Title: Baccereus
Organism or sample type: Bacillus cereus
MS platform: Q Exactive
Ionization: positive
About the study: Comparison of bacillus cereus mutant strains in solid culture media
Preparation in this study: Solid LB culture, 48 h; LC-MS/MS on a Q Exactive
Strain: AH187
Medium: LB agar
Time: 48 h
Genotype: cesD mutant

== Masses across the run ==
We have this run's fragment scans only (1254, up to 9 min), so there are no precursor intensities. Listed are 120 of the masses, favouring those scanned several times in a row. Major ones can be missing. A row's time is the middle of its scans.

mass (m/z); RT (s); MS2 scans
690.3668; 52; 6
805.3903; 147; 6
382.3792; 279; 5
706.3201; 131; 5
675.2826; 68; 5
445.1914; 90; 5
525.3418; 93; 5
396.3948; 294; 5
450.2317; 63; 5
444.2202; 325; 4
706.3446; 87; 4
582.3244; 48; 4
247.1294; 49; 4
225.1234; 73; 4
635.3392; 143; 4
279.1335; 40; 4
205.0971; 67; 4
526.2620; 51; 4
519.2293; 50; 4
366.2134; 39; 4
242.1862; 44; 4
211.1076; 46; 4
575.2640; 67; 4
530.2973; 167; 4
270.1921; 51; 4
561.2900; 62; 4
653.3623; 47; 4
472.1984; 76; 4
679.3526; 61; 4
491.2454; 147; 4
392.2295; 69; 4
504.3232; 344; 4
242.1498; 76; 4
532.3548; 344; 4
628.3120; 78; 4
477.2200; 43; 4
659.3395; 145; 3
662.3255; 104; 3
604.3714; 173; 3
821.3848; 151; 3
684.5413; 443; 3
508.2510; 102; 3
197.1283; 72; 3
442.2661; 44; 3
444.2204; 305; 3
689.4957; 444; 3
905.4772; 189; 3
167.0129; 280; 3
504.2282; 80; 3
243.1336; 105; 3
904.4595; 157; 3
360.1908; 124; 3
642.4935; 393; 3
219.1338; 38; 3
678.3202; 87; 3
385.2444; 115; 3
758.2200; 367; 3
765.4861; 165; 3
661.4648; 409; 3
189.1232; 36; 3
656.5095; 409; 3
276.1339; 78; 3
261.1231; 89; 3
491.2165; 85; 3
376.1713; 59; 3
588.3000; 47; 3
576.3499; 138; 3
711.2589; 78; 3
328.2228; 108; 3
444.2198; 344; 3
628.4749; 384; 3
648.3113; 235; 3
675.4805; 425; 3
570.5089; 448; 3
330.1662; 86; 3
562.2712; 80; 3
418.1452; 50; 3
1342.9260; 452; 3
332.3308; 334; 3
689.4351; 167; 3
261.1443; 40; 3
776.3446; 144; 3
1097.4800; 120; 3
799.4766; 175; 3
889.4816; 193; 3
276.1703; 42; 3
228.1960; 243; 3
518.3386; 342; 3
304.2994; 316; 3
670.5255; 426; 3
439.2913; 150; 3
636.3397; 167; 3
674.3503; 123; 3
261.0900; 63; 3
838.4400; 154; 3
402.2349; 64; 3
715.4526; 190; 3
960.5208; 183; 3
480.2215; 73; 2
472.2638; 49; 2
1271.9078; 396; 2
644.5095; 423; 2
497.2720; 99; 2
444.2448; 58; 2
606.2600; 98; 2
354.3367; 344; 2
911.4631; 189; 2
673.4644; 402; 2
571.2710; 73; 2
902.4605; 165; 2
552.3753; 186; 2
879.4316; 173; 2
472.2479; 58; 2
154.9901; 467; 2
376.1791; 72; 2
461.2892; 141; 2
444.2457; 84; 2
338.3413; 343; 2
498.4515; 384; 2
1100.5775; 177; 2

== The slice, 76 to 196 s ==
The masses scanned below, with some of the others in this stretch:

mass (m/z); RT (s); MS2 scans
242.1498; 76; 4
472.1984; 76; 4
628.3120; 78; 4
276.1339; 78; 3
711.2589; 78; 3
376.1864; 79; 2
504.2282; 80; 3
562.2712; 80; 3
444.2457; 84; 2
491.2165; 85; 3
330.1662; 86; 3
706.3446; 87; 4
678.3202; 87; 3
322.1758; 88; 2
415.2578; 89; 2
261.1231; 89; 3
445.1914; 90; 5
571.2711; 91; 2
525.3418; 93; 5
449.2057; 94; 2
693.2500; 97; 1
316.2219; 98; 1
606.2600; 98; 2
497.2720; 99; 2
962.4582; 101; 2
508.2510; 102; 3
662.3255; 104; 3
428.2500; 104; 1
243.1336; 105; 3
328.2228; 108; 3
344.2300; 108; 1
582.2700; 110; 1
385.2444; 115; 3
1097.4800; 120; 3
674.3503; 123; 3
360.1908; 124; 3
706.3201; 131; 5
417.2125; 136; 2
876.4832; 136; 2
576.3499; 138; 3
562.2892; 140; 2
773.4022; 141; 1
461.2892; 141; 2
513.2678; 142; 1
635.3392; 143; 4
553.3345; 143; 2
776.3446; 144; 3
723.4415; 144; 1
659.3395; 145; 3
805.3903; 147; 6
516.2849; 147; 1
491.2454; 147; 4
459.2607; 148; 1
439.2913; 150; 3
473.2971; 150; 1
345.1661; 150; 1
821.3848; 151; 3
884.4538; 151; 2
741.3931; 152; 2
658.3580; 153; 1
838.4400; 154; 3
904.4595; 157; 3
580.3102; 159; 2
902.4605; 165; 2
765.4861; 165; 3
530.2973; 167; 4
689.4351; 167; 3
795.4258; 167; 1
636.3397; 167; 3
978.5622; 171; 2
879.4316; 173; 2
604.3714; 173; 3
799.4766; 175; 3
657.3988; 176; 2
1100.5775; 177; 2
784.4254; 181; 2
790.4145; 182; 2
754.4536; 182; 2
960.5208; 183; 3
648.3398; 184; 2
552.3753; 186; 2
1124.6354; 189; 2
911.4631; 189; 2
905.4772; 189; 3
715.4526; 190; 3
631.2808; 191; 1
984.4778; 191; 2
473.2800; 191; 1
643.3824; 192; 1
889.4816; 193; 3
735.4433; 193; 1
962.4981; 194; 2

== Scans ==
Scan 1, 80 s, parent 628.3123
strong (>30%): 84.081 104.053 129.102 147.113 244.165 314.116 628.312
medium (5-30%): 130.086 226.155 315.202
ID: C27H46N7O8S+; most likely C27H45N7O8S as [M+H]+. No structure assigned. Confidence 0.88.
Structure candidates for C27H45N7O8S [M+H]+, most likely first: CSCCC(NC(=O)C(C)NC(=O)C1CCC(=O)N1)C(=O)NC(C)C(=O)N1CCCC1C(=O)NC(CCCCN)C(=O)O (in silico) (0.14); not listed (0.86)
Peak formulas, by exact mass: 628.312 precursor; 315.202 C14H27N4O4+; 244.165 C11H22N3O3+; 226.155 C11H20N3O2+; 147.113 C6H15N2O2+; 130.086 C6H12NO2+; 129.102 C6H13N2O+; 104.053 C4H10NS+; 84.081 C5H10N+

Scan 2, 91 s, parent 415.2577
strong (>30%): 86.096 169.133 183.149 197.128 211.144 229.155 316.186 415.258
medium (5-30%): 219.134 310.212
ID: Low-mass fragments fit 169.133 C9H17N2O+, 86.096 C5H12N+. Often a marker: 86.096 (leucine or isoleucine immonium); isomers are possible.

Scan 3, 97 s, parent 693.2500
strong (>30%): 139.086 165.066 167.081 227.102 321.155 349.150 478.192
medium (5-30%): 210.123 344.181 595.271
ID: Tentative composition C26H42N6O14P+. Confidence 0.55.
Structure candidates for C26H41N6O14P [M+H]+, most likely first: CC(NC(=O)C1CCC(=O)N1)C(=O)NC(COP(=O)(O)O)C(=O)N1CCCC1C(=O)NC(CCC(=O)O)C(=O)NC(C(=O)O)C(C)C (in silico) (0.13); not listed (0.87)
Peak formulas, by exact mass: 595.271 C26H39N6O10+ (H3PO4 lost); 344.181 C15H26N3O6+; 210.123 C10H16N3O2+; 167.081 C8H11N2O2+

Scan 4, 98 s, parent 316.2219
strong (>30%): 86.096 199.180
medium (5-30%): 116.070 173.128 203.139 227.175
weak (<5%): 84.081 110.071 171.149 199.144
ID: C15H30N3O4+; most likely C15H29N3O4 as [M+H]+. No structure assigned. A better scan would help confirm this. Confidence 0.85.
Structure candidates for C15H29N3O4 [M+H]+, most likely first: Leu-Leu-Ala, CC(C)CC(N)C(=O)NC(CC(C)C)C(=O)NC(C)C(=O)O (0.11); Leu-Ile-Ala, CCC(C)C(NC(=O)C(N)CC(C)C)C(=O)NC(C)C(=O)O (0.05); Ile-Leu-Ala, CCC(C)C(N)C(=O)NC(CC(C)C)C(=O)NC(C)C(=O)O (0.04); Ile-Ile-Ala, CCC(C)C(N)C(=O)NC(C(=O)NC(C)C(=O)O)C(C)CC (0.04); not listed (0.76)
Peak formulas, by exact mass: 227.175 C12H23N2O2+ (C3H7NO2 lost); 203.139 C9H19N2O3+ (C6H11NO lost); 199.180 C11H23N2O+ (C4H7NO3 lost); 173.128 C8H17N2O2+ (C7H13NO2 lost); 171.149 C9H19N2O+ (C6H11NO3 lost); 116.070 C5H10NO2+; 86.096 C5H12N+

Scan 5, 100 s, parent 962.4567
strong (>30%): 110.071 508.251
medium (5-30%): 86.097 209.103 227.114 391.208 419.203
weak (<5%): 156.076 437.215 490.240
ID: Low-mass fragments fit 110.071 C5H8N3+, 86.097 C5H12N+. Often a marker: 110.071 (histidine immonium); isomers are possible.

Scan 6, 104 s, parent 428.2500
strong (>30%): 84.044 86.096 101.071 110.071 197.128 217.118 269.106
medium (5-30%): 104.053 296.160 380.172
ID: C19H34N5O6+; most likely C19H33N5O6 as [M+H]+. No structure assigned. A better scan would help confirm this. Confidence 0.75.
Peak formulas, by exact mass: 296.160 C14H22N3O4+ (C5H12N2O2 lost); 217.118 C9H17N2O4+; 197.128 C10H17N2O2+; 110.071 C5H8N3+; 101.071 C4H9N2O+; 86.096 C5H12N+; 84.044 C4H6NO+

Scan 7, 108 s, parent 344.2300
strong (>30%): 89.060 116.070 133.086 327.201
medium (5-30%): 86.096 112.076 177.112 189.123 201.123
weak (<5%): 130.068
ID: Low-mass fragments fit 133.086 C6H13O3+, 116.070 C5H10NO2+, 112.076 C6H10NO+, 89.060 C4H9O2+, 86.096 C5H12N+. Often a marker: 133.086 (polyethylene glycol unit), 89.060 (polyethylene glycol unit), 86.096 (leucine or isoleucine immonium); isomers are possible.

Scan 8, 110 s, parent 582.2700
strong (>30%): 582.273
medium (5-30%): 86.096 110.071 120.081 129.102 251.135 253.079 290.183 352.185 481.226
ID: Low-mass fragments fit 120.081 C8H10N+, 110.071 C5H8N3+, 86.096 C5H12N+. Often a marker: 120.081 (phenylalanine immonium), 110.071 (histidine immonium), 86.096 (leucine or isoleucine immonium); isomers are possible.

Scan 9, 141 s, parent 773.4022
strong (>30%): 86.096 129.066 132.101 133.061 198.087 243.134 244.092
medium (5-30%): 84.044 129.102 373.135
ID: C33H57N8O13+; most likely C33H56N8O13 as [M+H]+. No structure assigned. Confidence 0.93.
Peak formulas, by exact mass: 244.092 C9H14N3O5+; 243.134 C11H19N2O4+; 198.087 C8H12N3O3+; 133.061 C4H9N2O3+; 132.101 C6H14NO2+; 129.102 C6H13N2O+; 129.066 C5H9N2O2+; 86.096 C5H12N+; 84.044 C4H6NO+

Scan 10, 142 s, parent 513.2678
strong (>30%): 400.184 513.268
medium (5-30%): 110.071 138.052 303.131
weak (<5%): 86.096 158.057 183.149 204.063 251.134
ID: C25H38N4NaO6+; most likely C25H38N4O6 as [M+Na]+. No structure assigned. Confidence 0.99.
Structure candidates for C25H38N4O6 [M+Na]+, most likely first: tyrosyl-l-valyl-l-prolyl-l-leucine, CC(C)CC(NC(=O)C1CCCN1C(=O)C(NC(=O)C(N)Cc1ccc(O)cc1)C(C)C)C(=O)O (0.20); CCC(C)C(NC(=O)C1CCCN1C(=O)C(NC(=O)C(N)Cc1ccc(O)cc1)C(C)C)C(=O)O (in silico) (0.03); not listed (0.77)
Peak formulas, by exact mass: 513.268 precursor; 400.184 C19H27N3NaO5+ (C6H11NO lost); 251.134 C8H19N4O5+; 204.063 C9H11NNaO3+; 183.149 C10H19N2O+; 158.057 C8H9NNaO+; 138.052 C5H9NNaO2+; 110.071 C5H8N3+; 86.096 C5H12N+

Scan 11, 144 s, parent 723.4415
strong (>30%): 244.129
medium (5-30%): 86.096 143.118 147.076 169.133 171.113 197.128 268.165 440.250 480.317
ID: C34H59N8O9+; most likely C34H58N8O9 as [M+H]+. No structure assigned. Confidence 0.95.
Peak formulas, by exact mass: 440.250 C20H34N5O6+; 268.165 C13H22N3O3+; 244.129 C10H18N3O4+; 197.128 C10H17N2O2+; 171.113 C8H15N2O2+; 169.133 C9H17N2O+; 147.076 C5H11N2O3+; 143.118 C7H15N2O+; 86.096 C5H12N+

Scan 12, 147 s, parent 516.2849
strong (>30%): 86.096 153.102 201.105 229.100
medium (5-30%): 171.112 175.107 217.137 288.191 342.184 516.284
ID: C23H42N5O6S+; most likely C23H41N5O6S as [M+H]+. No structure assigned. Confidence 1.00.
Structure candidates for C23H41N5O6S [M+H]+, most likely first: CSCCC(NC(=O)C1CCCN1)C(=O)NC(CC(C)C)C(=O)NCC(=O)NC(C(=O)O)C(C)C (in silico) (0.16); not listed (0.84)
Peak formulas, by exact mass: 516.284 precursor; 342.184 C16H28N3O3S+ (C7H14N2O3 lost); 288.191 C13H26N3O4+; 217.137 C10H21N2OS+; 201.105 C9H17N2OS+; 175.107 C7H15N2O3+; 171.112 C8H15N2O2+; 153.102 C8H13N2O+; 86.096 C5H12N+

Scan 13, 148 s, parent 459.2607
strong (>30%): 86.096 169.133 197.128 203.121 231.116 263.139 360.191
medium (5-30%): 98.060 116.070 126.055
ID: C24H35N4O5+; most likely C24H34N4O5 as [M+H]+. No structure assigned. Confidence 0.97. Likely class: Polypeptides.
Structure candidates for C24H34N4O5 [M+H]+, most likely first: CC(C)C(N)C(=O)N1CCCC1C(=O)N1CCCC1C(=O)NC(Cc1ccccc1)C(=O)O (in silico) (0.21); not listed (0.79)
Peak formulas, by exact mass: 360.191 C19H26N3O4+ (C5H9NO lost); 263.139 C14H19N2O3+ (C10H16N2O2 lost); 231.116 C18H15+; 197.128 C10H17N2O2+; 169.133 C9H17N2O+; 126.055 C6H8NO2+; 116.070 C5H10NO2+; 98.060 C5H8NO+; 86.096 C5H12N+

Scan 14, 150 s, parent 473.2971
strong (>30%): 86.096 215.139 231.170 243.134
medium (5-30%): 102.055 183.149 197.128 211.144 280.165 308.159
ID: C22H41N4O7+; most likely C22H40N4O7 as [M+H]+. No structure assigned. Confidence 0.99.
Peak formulas, by exact mass: 280.165 C14H22N3O3+ (C8H19NO4 lost); 243.134 C11H19N2O4+; 231.170 C11H23N2O3+; 215.139 C10H19N2O3+; 211.144 C11H19N2O2+; 197.128 C10H17N2O2+; 183.149 C10H19N2O+; 102.055 C4H8NO2+; 86.096 C5H12N+

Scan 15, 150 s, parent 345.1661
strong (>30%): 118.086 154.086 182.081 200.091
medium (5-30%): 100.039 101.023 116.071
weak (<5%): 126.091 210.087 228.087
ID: C15H25N2O7+; most likely C15H24N2O7 as [M+H]+. No structure assigned. Confidence 1.00.
Structure candidates for C15H24N2O7 [M+H]+, most likely first: CC(C)C(NC(=O)C(NC(=O)C(=O)CCC(=O)O)C(C)C)C(=O)O (in silico) (0.15); not listed (0.85)
Peak formulas, by exact mass: 200.091 C9H14NO4+ (C6H11NO3 lost); 182.081 C9H12NO3+ (C6H13NO4 lost); 154.086 C8H12NO2+ (C7H13NO5 lost); 118.086 C5H12NO2+; 116.071 C5H10NO2+; 101.023 C4H5O3+; 100.039 C4H6NO2+

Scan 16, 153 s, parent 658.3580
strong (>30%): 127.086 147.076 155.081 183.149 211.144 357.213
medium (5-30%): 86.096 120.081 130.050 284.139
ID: C32H48N7O8+; most likely C32H47N7O8 as [M+H]+. No structure assigned. Confidence 0.99.
Peak formulas, by exact mass: 357.213 C16H29N4O5+; 284.139 C16H18N3O2+; 211.144 C11H19N2O2+; 183.149 C10H19N2O+; 155.081 C7H11N2O2+; 147.076 C5H11N2O3+; 130.050 C5H8NO3+; 127.086 C6H11N2O+; 120.081 C8H10N+; 86.096 C5H12N+

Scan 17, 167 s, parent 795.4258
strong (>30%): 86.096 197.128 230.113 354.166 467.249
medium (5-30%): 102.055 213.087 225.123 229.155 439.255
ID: C36H59N8O12+; most likely C36H58N8O12 as [M+H]+. No structure assigned. Confidence 0.90. Likely class: Polypeptides.
Peak formulas, by exact mass: 230.113 C9H16N3O4+; 229.155 C11H21N2O3+; 225.123 C11H17N2O3+; 213.087 C9H13N2O4+; 197.128 C10H17N2O2+; 102.055 C4H8NO2+; 86.096 C5H12N+

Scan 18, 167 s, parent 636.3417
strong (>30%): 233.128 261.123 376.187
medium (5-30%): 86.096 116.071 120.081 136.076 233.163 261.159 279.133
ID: C34H46N5O7+; most likely C34H45N5O7 as [M+H]+. No structure assigned. A better scan would help confirm this. Confidence 0.93.
Structure candidates for C34H45N5O7 [M+H]+, most likely first: CC(C)CC(NC(=O)C(N)Cc1ccccc1)C(=O)N1CCCC1C(=O)NC(Cc1ccc(O)cc1)C(=O)N1CCCC1C(=O)O (in silico) (0.05); CCC(C)C(NC(=O)C(N)Cc1ccccc1)C(=O)N1CCCC1C(=O)NC(Cc1ccc(O)cc1)C(=O)N1CCCC1C(=O)O (in silico) (0.05); not listed (0.90)
Peak formulas, by exact mass: 376.187 C19H26N3O5+; 279.133 C14H19N2O4+; 261.159 C15H21N2O2+; 261.123 C14H17N2O3+; 233.163 C12H19N5+•; 233.128 C13H17N2O2+; 136.076 C8H10NO+; 120.081 C8H10N+; 116.071 C5H10NO2+; 86.096 C5H12N+

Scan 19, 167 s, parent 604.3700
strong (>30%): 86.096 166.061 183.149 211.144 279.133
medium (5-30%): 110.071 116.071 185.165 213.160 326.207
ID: C31H50N5O7+; most likely C31H49N5O7 as [M+H]+. No structure assigned. A better scan would help confirm this. Confidence 0.73.
Peak formulas, by exact mass: 326.207 C16H28N3O4+; 279.133 C14H19N2O4+; 213.160 C11H21N2O2+; 211.144 C11H19N2O2+; 185.165 C10H21N2O+; 183.149 C10H19N2O+; 166.061 C7H8N3O2+; 116.071 C5H10NO2+; 110.071 C5H8N3+; 86.096 C5H12N+

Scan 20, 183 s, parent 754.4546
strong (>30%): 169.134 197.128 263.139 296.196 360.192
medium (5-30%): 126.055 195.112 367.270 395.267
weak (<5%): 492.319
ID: Low-mass fragments fit 169.134 C9H17N2O+, 126.055 C6H8NO2+.

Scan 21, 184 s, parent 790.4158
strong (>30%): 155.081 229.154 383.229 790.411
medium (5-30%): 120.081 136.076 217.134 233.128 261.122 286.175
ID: Likely CCC(C)C(NC(=O)C1CCCN1C(=O)CNC(=O)C1CCCN1C(=O)C(Cc1ccccc1)NC(=O)C1CCCN1C(=O)C(N)Cc1ccc(O)cc1)C(=O)O or a close isomer (C41H55N7O9, [M+H]+). Confidence 0.76.
Peak formulas, by exact mass: 790.411 precursor; 286.175 C13H24N3O4+; 261.122 C14H17N2O3+; 233.128 C13H17N2O2+; 229.154 C11H21N2O3+; 217.134 C13H17N2O+; 155.081 C7H11N2O2+; 136.076 C8H10NO+; 120.081 C8H10N+

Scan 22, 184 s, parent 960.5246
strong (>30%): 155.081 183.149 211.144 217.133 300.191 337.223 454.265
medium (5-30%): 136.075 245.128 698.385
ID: C49H70N9O11+; most likely C49H69N9O11 as [M+H]+. No structure assigned. Confidence 0.83.
Peak formulas, by exact mass: 300.191 C14H26N3O4+; 245.128 C14H17N2O2+; 217.133 C13H17N2O+; 211.144 C11H19N2O2+; 183.149 C10H19N2O+; 155.081 C7H11N2O2+; 136.075 C8H10NO+

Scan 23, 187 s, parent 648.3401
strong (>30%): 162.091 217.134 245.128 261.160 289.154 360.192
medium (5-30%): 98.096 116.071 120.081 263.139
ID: C35H46N5O7+; most likely C35H45N5O7 as [M+H]+. No structure assigned. Confidence 0.81.
Peak formulas, by exact mass: 360.192 C19H26N3O4+; 289.154 C16H21N2O3+; 263.139 C14H19N2O3+; 261.160 C15H21N2O2+; 245.128 C14H17N2O2+; 217.134 C13H17N2O+; 162.091 C10H12NO+; 120.081 C8H10N+; 116.071 C5H10NO2+; 98.096 C6H12N+

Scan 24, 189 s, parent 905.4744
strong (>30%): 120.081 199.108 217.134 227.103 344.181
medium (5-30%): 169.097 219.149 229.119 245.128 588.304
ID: Tentatively CC(NC(=O)C(NC(=O)C(N)Cc1ccccc1)C(C)C)C(=O)N1CCCC1C(=O)NC(Cc1ccccc1)C(=O)N1CCCC1C(=O)NC(CCC(=O)O)C(=O)NC(C(=O)O)C(C)C or a related isomer (C46H64N8O11, [M+H]+). Confidence 0.68.
Peak formulas, by exact mass: 245.128 C14H17N2O2+; 229.119 C11H13N6+; 227.103 C10H15N2O4+; 219.149 C13H19N2O+; 217.134 C13H17N2O+; 199.108 C9H15N2O3+; 169.097 C8H13N2O2+; 120.081 C8H10N+

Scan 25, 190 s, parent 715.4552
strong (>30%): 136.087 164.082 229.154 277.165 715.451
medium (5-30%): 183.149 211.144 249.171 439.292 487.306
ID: Low-mass fragments fit 136.087 C7H10N3+.

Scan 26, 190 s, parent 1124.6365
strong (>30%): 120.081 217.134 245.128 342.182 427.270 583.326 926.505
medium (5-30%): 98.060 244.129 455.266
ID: Low-mass fragments fit 120.081 C8H10N+, 98.060 C5H8NO+. Often a marker: 120.081 (phenylalanine immonium); isomers are possible.

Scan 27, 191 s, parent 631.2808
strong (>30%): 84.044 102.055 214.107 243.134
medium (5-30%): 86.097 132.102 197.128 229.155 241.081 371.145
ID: C27H43N4O13+; most likely C27H42N4O13 as [M+H]+. No structure assigned. Confidence 0.83.
Structure candidates for C27H42N4O13 [M+H]+, most likely first: CC(C)CC(NC(=O)C(CCC(=O)O)NC(=O)C(CCC(=O)O)NC(=O)C(CC(C)C)NC(=O)C(=O)CCC(=O)O)C(=O)O (in silico) (0.10); CCC(C)C(NC(=O)C(CCC(=O)O)NC(=O)C(CCC(=O)O)NC(=O)C(CC(C)C)NC(=O)C(=O)CCC(=O)O)C(=O)O (in silico) (0.03); not listed (0.87)
Peak formulas, by exact mass: 371.145 C16H23N2O8+; 243.134 C11H19N2O4+; 241.081 C10H13N2O5+; 229.155 C11H21N2O3+; 214.107 C10H16NO4+; 197.128 C10H17N2O2+; 132.102 C6H14NO2+; 102.055 C4H8NO2+; 86.097 C5H12N+; 84.044 C4H6NO+

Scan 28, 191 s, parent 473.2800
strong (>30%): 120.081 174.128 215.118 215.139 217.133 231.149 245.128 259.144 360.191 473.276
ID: Ranked ion formulas (unconfirmed): C30H37N2O3+ 0.84. Top candidate: [M+H]+ of C30H36N2O3. Under C30H37N2O3+: peaks explained: 259.144 C15H19N2O2+, 245.128 C14H17N2O2+, 231.149 C14H19N2O+, 217.133 C13H17N2O+, 215.139 C10H19N2O3+, 215.118 C13H15N2O+, 174.128 C12H16N+, 120.081 C8H10N+.

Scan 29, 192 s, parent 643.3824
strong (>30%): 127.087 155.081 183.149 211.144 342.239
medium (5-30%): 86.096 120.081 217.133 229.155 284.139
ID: C33H51N6O7+; most likely C33H50N6O7 as [M+H]+. No structure assigned. Confidence 0.96. Likely class: Polypeptides.
Structure candidates for C33H50N6O7 [M+H]+, most likely first: CCC(C)C(NC(=O)C(NC(=O)C1CCCN1C(=O)C(Cc1ccccc1)NC(=O)C1CCCN1C(=O)CN)C(C)CC)C(=O)O (0.20); CCC(C)C(NC(=O)C1CCCN1C(=O)C(Cc1ccccc1)NC(=O)C1CCCN1C(=O)CN)C(=O)NC(CC(C)C)C(=O)O (0.08); not listed (0.72)
Peak formulas, by exact mass: 342.239 C17H32N3O4+; 284.139 C16H18N3O2+; 229.155 C11H21N2O3+; 217.133 C13H17N2O+; 211.144 C11H19N2O2+; 183.149 C10H19N2O+; 155.081 C7H11N2O2+; 127.087 C6H11N2O+; 120.081 C8H10N+; 86.096 C5H12N+

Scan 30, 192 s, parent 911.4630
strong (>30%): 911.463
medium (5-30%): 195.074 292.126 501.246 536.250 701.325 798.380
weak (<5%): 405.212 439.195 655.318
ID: Tentatively CCC(C)C(NC(=O)C1CCCN1C(=O)CNC(=O)C1CCCN1C(=O)C(Cc1ccccc1)NC(=O)C1CCCN1C(=O)C(Cc1ccc(O)cc1)NC(=O)C(N)C(C)C)C(=O)O or a related isomer (C46H64N8O10, [M+Na]+). Confidence 0.57.

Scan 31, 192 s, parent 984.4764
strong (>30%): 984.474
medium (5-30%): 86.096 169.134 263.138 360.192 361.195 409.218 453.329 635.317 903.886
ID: Tentative composition C48H67N9NaO12+. A better scan would help confirm this. Confidence 0.72.
Peak formulas, by exact mass: 984.474 precursor; 263.138 C14H19N2O3+; 169.134 C9H17N2O+; 86.096 C5H12N+

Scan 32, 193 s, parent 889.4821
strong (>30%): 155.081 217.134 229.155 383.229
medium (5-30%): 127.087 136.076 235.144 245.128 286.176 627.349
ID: Comes out with scan 30, and the two masses fit one molecule, C46H64N8O10, as [M+Na]+ there and [M+H]+ here. Tentatively CCC(C)C(NC(=O)C1CCCN1C(=O)CNC(=O)C1CCCN1C(=O)C(Cc1ccccc1)NC(=O)C1CCCN1C(=O)C(Cc1ccc(O)cc1)NC(=O)C(N)C(C)C)C(=O)O or a related isomer (C46H64N8O10, [M+H]+). Confidence 0.51. Likely class: Carboxylic acids and derivatives.
Structure candidates for C46H64N8O10 [M+H]+, most likely first: CCC(C)C(NC(=O)C1CCCN1C(=O)CNC(=O)C1CCCN1C(=O)C(Cc1ccccc1)NC(=O)C1CCCN1C(=O)C(Cc1ccc(O)cc1)NC(=O)C(N)C(C)C)C(=O)O (0.37); CCC(C)C(NC(=O)C1CCCN1C(=O)CNC(=O)C1CCCN1C(=O)C(Cc1ccccc1)NC(=O)C1CCCN1C(=O)C(NC(=O)C(N)Cc1ccc(O)cc1)C(C)C)C(=O)O (in silico) (0.03); not listed (0.60)
Peak formulas, by exact mass: 286.176 C13H24N3O4+; 245.128 C14H17N2O2+; 235.144 C13H19N2O2+; 229.155 C11H21N2O3+; 217.134 C13H17N2O+; 155.081 C7H11N2O2+; 136.076 C8H10NO+; 127.087 C6H11N2O+

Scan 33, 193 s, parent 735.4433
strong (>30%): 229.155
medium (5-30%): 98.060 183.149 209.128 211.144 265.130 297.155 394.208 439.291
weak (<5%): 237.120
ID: Ranked ion formulas (unconfirmed): C39H63N2O11+ 0.09. Low-mass fragments fit 98.060 C5H8NO+.

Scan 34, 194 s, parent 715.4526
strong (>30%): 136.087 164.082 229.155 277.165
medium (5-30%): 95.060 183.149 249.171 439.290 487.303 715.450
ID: Low-mass fragments fit 136.087 C7H10N3+, 95.060 C5H7N2+.

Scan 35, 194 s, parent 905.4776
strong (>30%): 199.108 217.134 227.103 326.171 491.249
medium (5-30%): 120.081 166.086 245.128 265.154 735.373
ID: Tentatively CC(NC(=O)C(N)C(C)C)C(=O)N1CCCC1C(=O)NC(Cc1ccccc1)C(=O)N1CCCC1C(=O)NC(CCC(=O)O)C(=O)NC(C(=O)NC(Cc1ccccc1)C(=O)O)C(C)C or a related isomer (C46H64N8O11, [M+H]+). Confidence 0.52.
Structure candidates for C46H64N8O11 [M+H]+, most likely first: CC(NC(=O)C(N)C(C)C)C(=O)N1CCCC1C(=O)NC(Cc1ccccc1)C(=O)N1CCCC1C(=O)NC(CCC(=O)O)C(=O)NC(C(=O)NC(Cc1ccccc1)C(=O)O)C(C)C (0.24); not listed (0.76)
Peak formulas, by exact mass: 265.154 C14H21N2O3+; 245.128 C14H17N2O2+; 227.103 C10H15N2O4+; 217.134 C13H17N2O+; 199.108 C9H15N2O3+; 166.086 C9H12NO2+; 120.081 C8H10N+

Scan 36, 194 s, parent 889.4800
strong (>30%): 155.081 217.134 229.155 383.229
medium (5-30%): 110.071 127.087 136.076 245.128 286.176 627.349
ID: Appears at about the same time as scan 30, and the two masses fit one molecule, C46H64N8O10, as [M+Na]+ there and [M+H]+ here. Tentatively CCC(C)C(NC(=O)C1CCCN1C(=O)CNC(=O)C1CCCN1C(=O)C(Cc1ccccc1)NC(=O)C1CCCN1C(=O)C(Cc1ccc(O)cc1)NC(=O)C(N)C(C)C)C(=O)O or a related isomer (C46H64N8O10, [M+H]+). Confidence 0.51.
Structure candidates for C46H64N8O10 [M+H]+, most likely first: CCC(C)C(NC(=O)C1CCCN1C(=O)CNC(=O)C1CCCN1C(=O)C(Cc1ccccc1)NC(=O)C1CCCN1C(=O)C(Cc1ccc(O)cc1)NC(=O)C(N)C(C)C)C(=O)O (0.37); CCC(C)C(NC(=O)C1CCCN1C(=O)CNC(=O)C1CCCN1C(=O)C(Cc1ccccc1)NC(=O)C1CCCN1C(=O)C(NC(=O)C(N)Cc1ccc(O)cc1)C(C)C)C(=O)O (in silico) (0.03); not listed (0.60)
Peak formulas, by exact mass: 627.349 C32H47N6O7+; 286.176 C13H24N3O4+; 245.128 C14H17N2O2+; 229.155 C11H21N2O3+; 217.134 C13H17N2O+; 155.081 C7H11N2O2+; 136.076 C8H10NO+; 127.087 C6H11N2O+; 110.071 C5H8N3+

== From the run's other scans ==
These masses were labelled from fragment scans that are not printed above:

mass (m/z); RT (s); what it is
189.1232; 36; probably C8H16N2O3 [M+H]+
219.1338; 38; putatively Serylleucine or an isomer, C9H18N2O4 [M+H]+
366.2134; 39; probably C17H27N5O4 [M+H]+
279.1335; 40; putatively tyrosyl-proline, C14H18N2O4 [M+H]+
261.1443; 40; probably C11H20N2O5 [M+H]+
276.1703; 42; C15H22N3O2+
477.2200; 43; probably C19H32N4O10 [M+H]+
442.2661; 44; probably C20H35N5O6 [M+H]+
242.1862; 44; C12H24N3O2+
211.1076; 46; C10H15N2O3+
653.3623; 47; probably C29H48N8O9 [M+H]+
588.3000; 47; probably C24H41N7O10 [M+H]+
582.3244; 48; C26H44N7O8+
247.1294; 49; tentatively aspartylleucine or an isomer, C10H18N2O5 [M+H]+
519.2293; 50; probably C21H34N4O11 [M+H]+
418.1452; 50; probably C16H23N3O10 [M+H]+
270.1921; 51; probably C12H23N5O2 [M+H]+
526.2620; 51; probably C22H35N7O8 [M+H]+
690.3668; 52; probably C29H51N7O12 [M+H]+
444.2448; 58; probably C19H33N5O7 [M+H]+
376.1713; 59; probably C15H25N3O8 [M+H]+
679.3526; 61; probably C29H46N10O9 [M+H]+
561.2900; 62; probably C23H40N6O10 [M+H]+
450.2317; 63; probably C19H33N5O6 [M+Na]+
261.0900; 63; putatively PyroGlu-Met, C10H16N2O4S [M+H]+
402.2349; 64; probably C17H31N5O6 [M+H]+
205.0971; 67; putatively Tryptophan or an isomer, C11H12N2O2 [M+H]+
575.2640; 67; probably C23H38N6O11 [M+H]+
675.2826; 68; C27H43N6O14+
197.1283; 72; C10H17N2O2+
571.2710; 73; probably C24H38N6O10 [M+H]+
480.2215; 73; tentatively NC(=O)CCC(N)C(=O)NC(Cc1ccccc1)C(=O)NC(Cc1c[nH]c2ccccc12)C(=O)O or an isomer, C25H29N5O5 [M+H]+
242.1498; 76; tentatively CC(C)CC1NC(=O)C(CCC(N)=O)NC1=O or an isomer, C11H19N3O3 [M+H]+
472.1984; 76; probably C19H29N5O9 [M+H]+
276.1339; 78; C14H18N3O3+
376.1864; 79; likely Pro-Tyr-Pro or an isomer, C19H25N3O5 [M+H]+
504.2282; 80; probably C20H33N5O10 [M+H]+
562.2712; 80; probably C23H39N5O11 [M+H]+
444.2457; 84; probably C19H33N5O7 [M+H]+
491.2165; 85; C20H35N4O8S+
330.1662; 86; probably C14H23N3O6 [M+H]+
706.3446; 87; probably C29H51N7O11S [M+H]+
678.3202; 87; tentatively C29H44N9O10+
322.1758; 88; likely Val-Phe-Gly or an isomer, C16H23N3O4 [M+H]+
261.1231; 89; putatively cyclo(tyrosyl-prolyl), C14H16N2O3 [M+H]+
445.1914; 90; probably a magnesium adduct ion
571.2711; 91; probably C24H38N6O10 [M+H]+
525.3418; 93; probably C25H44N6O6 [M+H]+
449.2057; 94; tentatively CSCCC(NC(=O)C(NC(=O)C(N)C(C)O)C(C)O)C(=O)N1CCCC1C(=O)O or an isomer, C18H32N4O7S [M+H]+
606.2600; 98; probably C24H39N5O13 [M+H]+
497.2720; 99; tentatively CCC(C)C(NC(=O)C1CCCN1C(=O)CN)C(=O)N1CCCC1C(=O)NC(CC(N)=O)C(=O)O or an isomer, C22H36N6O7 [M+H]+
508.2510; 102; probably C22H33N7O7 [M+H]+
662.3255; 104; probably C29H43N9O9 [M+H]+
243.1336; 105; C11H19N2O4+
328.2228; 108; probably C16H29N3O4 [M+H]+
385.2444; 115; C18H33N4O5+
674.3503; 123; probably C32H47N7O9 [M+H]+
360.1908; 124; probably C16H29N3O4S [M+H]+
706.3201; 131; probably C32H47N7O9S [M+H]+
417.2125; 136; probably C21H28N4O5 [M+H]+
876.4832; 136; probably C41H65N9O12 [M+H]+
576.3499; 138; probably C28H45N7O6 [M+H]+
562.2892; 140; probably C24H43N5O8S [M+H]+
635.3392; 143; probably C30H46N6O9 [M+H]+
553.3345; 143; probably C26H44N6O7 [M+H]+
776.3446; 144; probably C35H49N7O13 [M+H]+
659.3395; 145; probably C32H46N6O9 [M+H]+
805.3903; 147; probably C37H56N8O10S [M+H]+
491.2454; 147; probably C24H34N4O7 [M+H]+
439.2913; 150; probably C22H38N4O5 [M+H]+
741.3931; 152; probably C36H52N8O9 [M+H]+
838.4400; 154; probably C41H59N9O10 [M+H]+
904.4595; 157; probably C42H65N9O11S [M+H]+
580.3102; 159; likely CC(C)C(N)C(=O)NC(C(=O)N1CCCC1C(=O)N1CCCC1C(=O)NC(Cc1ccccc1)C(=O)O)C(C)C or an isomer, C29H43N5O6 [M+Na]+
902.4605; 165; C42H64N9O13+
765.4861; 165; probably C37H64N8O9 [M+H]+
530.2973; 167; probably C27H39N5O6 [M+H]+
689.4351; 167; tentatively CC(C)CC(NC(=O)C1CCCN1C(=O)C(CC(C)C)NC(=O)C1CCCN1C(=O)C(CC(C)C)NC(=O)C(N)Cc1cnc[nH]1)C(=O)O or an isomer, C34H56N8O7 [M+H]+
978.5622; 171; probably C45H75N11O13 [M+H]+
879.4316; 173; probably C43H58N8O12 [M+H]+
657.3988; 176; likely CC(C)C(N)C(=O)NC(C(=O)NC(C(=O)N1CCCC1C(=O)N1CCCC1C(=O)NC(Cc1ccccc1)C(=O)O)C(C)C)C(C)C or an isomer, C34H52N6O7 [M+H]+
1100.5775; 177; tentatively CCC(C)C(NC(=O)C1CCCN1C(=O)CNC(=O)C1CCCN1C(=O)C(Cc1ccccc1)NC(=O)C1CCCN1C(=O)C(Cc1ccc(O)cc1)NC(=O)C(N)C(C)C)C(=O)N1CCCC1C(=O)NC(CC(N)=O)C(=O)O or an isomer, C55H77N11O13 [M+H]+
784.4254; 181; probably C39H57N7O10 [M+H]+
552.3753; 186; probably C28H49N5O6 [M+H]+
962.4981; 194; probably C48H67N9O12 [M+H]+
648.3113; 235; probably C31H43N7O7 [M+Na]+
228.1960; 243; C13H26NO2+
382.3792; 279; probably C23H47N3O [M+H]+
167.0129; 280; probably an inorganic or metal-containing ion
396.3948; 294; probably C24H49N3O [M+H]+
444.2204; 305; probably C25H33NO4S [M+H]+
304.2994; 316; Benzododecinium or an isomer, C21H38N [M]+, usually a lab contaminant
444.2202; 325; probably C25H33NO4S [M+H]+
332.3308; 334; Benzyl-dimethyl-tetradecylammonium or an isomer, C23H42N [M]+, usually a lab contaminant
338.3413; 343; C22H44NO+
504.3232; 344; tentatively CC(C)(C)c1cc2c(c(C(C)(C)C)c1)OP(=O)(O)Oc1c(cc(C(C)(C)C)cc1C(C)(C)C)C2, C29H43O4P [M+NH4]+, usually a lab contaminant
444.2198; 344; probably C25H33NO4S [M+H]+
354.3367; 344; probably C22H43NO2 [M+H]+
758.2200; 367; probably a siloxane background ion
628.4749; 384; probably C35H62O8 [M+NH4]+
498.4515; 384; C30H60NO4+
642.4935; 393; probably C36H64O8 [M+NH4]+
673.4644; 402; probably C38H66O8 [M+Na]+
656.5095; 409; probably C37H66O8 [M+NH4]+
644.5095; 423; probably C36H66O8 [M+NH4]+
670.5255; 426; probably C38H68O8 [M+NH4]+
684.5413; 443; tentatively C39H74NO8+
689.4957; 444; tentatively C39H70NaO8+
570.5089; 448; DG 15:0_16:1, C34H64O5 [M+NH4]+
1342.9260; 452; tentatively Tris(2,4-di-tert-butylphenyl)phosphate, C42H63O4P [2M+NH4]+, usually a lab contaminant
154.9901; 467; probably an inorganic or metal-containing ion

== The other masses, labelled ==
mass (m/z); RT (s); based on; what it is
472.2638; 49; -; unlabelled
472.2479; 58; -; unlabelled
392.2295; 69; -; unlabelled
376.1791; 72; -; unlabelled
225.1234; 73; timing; probably [M+H-NH3]+ of the molecule that gives 242.1498 (tentatively CC(C)CC1NC(=O)C(CCC(N)=O)NC1=O or an isomer)
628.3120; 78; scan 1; probably C27H45N7O8S [M+H]+
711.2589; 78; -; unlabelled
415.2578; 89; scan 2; unlabelled
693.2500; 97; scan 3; tentatively C26H42N6O14P+
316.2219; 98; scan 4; probably C15H29N3O4 [M+H]+
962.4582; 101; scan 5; unlabelled
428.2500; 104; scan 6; probably C19H33N5O6 [M+H]+
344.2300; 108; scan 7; unlabelled
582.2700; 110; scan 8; unlabelled
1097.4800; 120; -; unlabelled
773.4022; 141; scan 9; probably C33H56N8O13 [M+H]+
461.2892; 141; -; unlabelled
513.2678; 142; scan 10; probably C25H38N4O6 [M+Na]+
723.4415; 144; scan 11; probably C34H58N8O9 [M+H]+
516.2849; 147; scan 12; probably C23H41N5O6S [M+H]+
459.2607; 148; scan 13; probably C24H34N4O5 [M+H]+
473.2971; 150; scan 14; probably C22H40N4O7 [M+H]+
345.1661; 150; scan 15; probably C15H24N2O7 [M+H]+
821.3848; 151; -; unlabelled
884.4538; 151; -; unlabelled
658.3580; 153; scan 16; probably C32H47N7O8 [M+H]+
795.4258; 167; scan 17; probably C36H58N8O12 [M+H]+
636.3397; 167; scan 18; probably C34H45N5O7 [M+H]+
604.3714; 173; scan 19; probably C31H49N5O7 [M+H]+
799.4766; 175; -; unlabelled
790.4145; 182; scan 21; likely CCC(C)C(NC(=O)C1CCCN1C(=O)CNC(=O)C1CCCN1C(=O)C(Cc1ccccc1)NC(=O)C1CCCN1C(=O)C(N)Cc1ccc(O)cc1)C(=O)O or an isomer, C41H55N7O9 [M+H]+
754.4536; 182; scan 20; unlabelled
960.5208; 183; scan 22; probably C49H69N9O11 [M+H]+
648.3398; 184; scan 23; probably C35H45N5O7 [M+H]+
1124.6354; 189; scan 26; unlabelled
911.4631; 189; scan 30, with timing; probably [M+Na]+ of the molecule that gives 889.4816 (C46H64N8O10)
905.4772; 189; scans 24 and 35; tentatively CC(NC(=O)C(NC(=O)C(N)Cc1ccccc1)C(C)C)C(=O)N1CCCC1C(=O)NC(Cc1ccccc1)C(=O)N1CCCC1C(=O)NC(CCC(=O)O)C(=O)NC(C(=O)O)C(C)C or an isomer, C46H64N8O11 [M+H]+
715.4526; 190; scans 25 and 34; unlabelled
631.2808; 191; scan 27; probably C27H42N4O13 [M+H]+
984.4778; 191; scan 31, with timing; probably [M+Na]+ of the molecule that gives 962.4981 (C48H67N9O12)
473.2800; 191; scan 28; unlabelled
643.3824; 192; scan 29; probably C33H50N6O7 [M+H]+
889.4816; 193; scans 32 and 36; tentatively CCC(C)C(NC(=O)C1CCCN1C(=O)CNC(=O)C1CCCN1C(=O)C(Cc1ccccc1)NC(=O)C1CCCN1C(=O)C(Cc1ccc(O)cc1)NC(=O)C(N)C(C)C)C(=O)O or an isomer, C46H64N8O10 [M+H]+
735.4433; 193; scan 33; unlabelled
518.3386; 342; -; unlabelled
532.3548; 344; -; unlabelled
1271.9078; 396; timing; probably [2M+Na]+ of the molecule that gives 642.4935 (C36H64O8)
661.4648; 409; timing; probably [M+Na]+ of the molecule that gives 656.5095 (C37H66O8)
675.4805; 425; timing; probably [M+Na]+ of the molecule that gives 670.5255 (C38H68O8)

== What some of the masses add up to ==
- At 76 s, 2 masses probably come from one molecule, tentatively CC(C)CC1NC(=O)C(CCC(N)=O)NC1=O or an isomer (C11H19N3O3): 242.1498 [M+H]+ and 225.1234 [M+H-NH3]+.
- At 193 s, 2 masses probably come from one molecule, tentatively CCC(C)C(NC(=O)C1CCCN1C(=O)CNC(=O)C1CCCN1C(=O)C(Cc1ccccc1)NC(=O)C1CCCN1C(=O)C(Cc1ccc(O)cc1)NC(=O)C(N)C(C)C)C(=O)O or an isomer (C46H64N8O10): 889.4816 [M+H]+ and 911.4631 [M+Na]+.
- At 194 s, 2 masses probably come from one molecule, C48H67N9O12: 962.4981 [M+H]+ and 984.4778 [M+Na]+.
- At 393 s, 2 masses probably come from one molecule, C36H64O8: 642.4935 [M+NH4]+ and 1271.9078 [2M+Na]+.
- At 409 s, 2 masses probably come from one molecule, C37H66O8: 656.5095 [M+NH4]+ and 661.4648 [M+Na]+.
- At 426 s, 2 masses probably come from one molecule, C38H68O8: 670.5255 [M+NH4]+ and 675.4805 [M+Na]+.